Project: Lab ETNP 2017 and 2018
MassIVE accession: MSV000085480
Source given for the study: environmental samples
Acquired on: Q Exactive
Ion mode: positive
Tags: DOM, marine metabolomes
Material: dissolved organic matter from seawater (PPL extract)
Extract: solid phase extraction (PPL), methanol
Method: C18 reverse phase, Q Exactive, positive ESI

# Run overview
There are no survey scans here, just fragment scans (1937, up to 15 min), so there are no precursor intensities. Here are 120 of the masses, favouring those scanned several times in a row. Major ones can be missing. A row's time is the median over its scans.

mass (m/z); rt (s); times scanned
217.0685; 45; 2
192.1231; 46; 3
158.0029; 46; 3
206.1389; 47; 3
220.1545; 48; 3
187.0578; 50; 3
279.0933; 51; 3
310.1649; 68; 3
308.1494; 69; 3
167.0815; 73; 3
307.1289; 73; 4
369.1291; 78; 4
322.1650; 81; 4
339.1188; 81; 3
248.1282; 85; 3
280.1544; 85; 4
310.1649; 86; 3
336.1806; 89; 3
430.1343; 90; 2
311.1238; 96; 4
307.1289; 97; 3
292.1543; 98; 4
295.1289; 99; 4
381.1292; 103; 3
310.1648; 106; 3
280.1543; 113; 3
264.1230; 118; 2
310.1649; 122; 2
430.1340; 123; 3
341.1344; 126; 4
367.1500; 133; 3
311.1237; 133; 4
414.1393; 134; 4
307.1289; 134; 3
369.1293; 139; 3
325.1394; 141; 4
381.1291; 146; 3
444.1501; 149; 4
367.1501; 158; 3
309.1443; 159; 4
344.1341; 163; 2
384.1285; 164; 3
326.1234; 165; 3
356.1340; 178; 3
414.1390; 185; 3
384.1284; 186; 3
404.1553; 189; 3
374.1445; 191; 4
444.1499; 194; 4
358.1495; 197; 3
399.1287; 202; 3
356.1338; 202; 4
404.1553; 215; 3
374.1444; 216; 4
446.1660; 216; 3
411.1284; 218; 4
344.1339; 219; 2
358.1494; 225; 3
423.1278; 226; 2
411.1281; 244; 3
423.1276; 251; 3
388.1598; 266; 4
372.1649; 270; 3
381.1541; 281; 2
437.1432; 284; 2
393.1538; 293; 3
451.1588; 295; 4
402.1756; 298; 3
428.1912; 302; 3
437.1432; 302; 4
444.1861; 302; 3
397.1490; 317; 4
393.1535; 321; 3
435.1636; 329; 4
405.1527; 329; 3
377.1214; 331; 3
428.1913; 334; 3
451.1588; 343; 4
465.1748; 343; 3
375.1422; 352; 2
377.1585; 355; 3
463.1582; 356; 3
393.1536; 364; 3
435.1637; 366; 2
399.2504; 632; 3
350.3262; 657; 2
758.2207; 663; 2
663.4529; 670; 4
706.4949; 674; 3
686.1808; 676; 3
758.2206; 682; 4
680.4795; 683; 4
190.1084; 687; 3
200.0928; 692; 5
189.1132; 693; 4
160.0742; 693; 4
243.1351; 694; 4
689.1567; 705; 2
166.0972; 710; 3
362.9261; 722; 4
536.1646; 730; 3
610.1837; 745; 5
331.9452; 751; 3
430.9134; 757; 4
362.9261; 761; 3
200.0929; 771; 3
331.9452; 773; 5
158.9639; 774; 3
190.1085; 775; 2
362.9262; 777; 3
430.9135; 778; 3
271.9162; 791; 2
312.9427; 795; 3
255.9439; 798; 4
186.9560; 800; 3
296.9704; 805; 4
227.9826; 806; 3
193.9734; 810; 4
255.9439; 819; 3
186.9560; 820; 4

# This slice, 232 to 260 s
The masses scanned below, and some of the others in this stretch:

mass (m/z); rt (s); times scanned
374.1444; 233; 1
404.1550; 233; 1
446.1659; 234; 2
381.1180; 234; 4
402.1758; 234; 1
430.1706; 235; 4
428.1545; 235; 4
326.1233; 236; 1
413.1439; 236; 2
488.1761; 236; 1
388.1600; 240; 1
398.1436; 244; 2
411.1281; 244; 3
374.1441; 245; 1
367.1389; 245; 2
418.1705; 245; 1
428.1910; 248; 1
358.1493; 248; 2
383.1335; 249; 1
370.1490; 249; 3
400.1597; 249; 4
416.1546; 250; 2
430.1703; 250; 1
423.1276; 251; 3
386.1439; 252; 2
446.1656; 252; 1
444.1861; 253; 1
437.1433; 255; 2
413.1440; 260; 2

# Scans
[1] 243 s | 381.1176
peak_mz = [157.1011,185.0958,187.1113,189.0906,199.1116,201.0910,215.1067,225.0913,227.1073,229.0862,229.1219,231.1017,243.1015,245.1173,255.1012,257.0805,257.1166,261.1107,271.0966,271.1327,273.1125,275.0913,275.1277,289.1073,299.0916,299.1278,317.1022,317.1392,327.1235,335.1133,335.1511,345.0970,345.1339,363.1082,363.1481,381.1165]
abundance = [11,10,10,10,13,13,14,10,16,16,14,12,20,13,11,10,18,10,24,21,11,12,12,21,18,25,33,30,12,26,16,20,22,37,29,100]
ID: Ion formula probably C18H21O9+. (p = 0.58)

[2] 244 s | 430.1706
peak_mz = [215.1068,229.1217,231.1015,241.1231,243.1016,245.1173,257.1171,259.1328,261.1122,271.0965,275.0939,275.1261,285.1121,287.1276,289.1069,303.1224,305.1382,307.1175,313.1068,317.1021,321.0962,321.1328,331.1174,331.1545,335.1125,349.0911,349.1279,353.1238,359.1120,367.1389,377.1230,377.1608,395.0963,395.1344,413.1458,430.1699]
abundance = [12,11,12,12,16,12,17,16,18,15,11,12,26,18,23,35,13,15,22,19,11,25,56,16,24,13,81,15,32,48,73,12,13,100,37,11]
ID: Likely formula C19H24O10 ([M+NH4]+, ion C19H28NO10+). (p = 0.97)

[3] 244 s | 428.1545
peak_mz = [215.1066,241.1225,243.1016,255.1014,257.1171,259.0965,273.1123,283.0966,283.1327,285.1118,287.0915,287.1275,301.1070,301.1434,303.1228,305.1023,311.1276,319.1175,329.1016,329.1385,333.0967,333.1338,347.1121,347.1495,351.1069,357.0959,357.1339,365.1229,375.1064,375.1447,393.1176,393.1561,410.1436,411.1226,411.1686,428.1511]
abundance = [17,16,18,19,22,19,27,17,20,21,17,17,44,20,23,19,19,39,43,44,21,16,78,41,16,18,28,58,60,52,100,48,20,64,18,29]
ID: Ion formula C19H26NO10+; adduct and structure open. (p = 0.99)

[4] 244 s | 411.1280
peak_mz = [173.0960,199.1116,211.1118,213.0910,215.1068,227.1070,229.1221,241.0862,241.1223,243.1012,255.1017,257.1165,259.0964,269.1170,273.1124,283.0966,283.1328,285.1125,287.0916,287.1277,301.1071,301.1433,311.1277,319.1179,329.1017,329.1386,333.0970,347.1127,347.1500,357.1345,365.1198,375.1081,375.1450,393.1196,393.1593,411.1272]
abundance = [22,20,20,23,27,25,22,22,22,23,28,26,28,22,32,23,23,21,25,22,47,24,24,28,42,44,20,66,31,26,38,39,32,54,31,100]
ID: Ion formula C19H23O10+; adduct and structure open. (p = 0.96)

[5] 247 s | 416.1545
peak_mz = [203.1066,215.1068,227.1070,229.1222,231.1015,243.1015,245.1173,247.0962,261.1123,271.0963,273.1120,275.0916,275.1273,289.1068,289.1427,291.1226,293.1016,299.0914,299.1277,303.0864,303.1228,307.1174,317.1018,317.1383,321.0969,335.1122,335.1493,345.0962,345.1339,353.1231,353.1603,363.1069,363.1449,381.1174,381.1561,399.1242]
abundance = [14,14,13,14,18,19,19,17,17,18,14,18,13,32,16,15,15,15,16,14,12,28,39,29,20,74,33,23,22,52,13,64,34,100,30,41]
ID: Likely formula C18H22O10 ([M+NH4]+, ion C18H26NO10+). (p = 0.99)

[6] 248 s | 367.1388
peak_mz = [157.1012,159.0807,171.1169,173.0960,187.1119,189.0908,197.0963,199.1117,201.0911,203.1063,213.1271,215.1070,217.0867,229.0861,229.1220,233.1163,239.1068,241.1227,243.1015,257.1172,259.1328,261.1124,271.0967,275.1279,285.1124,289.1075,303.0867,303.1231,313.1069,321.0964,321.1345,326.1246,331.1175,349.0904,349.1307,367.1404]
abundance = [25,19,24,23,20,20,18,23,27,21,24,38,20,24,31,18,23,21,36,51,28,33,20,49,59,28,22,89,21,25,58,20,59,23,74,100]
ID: Likely formula C18H22O8 ([M+H]+, ion C18H23O8+). (p = 0.94)

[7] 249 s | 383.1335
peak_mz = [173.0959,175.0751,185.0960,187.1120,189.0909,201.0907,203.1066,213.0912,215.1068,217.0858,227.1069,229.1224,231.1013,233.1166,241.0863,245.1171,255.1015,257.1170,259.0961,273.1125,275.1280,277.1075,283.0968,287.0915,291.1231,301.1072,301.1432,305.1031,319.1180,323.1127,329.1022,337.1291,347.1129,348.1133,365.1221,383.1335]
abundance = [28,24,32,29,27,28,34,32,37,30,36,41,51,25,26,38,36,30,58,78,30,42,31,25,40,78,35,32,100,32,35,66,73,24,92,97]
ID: Ion formula C18H23O9+; adduct and structure open. (p = 1.00)

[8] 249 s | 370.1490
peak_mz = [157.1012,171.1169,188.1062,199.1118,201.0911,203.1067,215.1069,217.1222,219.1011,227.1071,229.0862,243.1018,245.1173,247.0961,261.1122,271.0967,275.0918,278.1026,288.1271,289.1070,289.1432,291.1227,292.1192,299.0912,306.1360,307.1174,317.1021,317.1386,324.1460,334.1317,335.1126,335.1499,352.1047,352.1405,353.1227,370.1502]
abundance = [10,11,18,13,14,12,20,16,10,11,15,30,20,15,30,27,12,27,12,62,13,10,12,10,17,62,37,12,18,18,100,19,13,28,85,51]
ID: Ion formula C17H24NO8+; adduct and structure open. (p = 1.00)

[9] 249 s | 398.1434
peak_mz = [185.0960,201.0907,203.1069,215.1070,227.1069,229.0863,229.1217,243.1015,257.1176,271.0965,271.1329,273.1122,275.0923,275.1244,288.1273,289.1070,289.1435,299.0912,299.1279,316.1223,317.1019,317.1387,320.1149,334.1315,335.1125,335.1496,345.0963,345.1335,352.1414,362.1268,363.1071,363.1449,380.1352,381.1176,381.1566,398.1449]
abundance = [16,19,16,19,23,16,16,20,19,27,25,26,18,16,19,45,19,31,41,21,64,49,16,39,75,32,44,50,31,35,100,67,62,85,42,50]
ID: Ion formula C18H24NO9+; adduct and structure open. (p = 0.95)

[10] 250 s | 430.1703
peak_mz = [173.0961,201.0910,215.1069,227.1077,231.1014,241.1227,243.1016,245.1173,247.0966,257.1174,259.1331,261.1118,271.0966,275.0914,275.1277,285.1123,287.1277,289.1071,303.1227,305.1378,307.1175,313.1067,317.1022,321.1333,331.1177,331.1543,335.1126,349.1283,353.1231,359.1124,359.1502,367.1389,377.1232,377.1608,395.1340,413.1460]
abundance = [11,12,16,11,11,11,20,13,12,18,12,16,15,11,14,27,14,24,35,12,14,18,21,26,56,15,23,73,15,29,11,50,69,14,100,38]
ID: Likely formula C19H24O10 ([M+NH4]+, ion C19H28NO10+). (p = 0.97)

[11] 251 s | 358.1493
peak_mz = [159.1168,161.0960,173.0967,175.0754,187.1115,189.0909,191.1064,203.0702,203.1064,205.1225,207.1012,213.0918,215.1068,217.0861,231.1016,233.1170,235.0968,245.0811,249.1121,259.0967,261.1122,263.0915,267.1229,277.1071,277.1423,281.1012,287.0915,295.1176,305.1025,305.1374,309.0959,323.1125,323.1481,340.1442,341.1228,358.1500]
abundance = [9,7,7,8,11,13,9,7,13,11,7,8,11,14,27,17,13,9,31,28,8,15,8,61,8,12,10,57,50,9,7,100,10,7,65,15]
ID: Likely formula C16H20O8 ([M+NH4]+, ion C16H24NO8+). (p = 0.95)

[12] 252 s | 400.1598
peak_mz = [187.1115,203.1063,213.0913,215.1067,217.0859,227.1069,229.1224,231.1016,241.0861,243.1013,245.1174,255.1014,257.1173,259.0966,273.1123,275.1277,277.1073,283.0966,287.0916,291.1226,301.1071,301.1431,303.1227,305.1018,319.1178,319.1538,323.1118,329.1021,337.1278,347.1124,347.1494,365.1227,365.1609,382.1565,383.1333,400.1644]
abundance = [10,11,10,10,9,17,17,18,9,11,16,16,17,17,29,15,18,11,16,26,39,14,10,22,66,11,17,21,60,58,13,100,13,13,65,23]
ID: Likely formula C18H22O9 ([M+NH4]+, ion C18H26NO9+). (p = 0.97)

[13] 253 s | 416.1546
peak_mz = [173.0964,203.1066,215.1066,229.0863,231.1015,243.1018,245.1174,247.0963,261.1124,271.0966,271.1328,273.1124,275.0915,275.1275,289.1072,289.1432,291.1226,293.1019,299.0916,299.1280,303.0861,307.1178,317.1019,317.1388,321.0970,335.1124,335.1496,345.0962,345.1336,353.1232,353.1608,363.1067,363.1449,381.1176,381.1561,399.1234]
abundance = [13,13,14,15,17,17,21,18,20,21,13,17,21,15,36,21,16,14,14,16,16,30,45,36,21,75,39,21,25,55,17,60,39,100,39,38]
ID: Likely formula C18H22O10 ([M+NH4]+, ion C18H26NO10+). (p = 0.99)

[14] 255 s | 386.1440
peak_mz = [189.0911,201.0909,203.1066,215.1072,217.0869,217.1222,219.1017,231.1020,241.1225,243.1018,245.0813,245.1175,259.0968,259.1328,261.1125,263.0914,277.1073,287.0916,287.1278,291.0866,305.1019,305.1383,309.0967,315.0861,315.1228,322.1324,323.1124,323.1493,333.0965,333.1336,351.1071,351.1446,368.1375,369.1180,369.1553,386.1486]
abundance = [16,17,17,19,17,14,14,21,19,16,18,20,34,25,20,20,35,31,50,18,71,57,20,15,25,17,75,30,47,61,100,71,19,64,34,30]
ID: Likely formula C17H20O9 ([M+NH4]+, ion C17H24NO9+). (p = 0.95)

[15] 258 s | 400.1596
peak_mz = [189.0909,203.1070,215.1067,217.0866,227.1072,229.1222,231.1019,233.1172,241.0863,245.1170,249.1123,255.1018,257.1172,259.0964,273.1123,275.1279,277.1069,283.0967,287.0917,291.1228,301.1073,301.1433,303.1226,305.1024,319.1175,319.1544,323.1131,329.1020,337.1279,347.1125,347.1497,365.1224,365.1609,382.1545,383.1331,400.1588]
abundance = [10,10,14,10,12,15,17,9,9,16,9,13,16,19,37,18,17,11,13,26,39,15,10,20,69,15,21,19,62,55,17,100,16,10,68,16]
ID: Likely formula C18H22O9 ([M+NH4]+, ion C18H26NO9+). (p = 0.98)

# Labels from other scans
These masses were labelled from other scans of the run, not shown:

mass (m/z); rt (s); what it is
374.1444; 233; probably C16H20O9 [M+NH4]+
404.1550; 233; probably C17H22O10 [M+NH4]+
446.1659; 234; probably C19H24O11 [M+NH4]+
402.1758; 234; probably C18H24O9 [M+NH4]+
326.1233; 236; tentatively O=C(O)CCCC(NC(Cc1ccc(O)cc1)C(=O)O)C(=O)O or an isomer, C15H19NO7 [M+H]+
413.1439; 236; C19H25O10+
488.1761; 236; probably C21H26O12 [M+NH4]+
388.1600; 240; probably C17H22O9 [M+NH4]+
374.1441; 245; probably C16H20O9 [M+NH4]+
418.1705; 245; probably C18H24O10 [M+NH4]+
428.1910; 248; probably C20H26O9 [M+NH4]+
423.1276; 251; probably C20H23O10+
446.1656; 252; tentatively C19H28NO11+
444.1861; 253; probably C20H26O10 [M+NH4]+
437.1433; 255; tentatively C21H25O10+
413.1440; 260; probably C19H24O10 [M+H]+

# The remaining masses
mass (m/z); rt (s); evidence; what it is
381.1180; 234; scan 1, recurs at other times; tentatively C18H21O9+ (perhaps background, or a peak's tail)
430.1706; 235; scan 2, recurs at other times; probably C19H24O10 [M+NH4]+ (perhaps background, or a peak's tail)
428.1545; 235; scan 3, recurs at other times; C19H26NO10+ (perhaps background, or a peak's tail)
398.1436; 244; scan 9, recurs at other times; C18H24NO9+ (perhaps background, or a peak's tail)
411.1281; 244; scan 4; C19H23O10+
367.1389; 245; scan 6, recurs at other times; probably C18H22O8 [M+H]+ (perhaps background, or a peak's tail)
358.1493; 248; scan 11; probably C16H20O8 [M+NH4]+
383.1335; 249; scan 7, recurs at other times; C18H23O9+ (perhaps background, or a peak's tail)
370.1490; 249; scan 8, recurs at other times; C17H24NO8+ (perhaps background, or a peak's tail)
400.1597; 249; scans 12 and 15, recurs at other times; probably C18H22O9 [M+NH4]+ (perhaps background, or a peak's tail)
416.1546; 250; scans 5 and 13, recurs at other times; probably C18H22O10 [M+NH4]+ (perhaps background, or a peak's tail)
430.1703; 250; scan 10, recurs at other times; probably C19H24O10 [M+NH4]+ (perhaps background, or a peak's tail)
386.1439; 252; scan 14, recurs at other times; probably C17H20O9 [M+NH4]+ (perhaps background, or a peak's tail)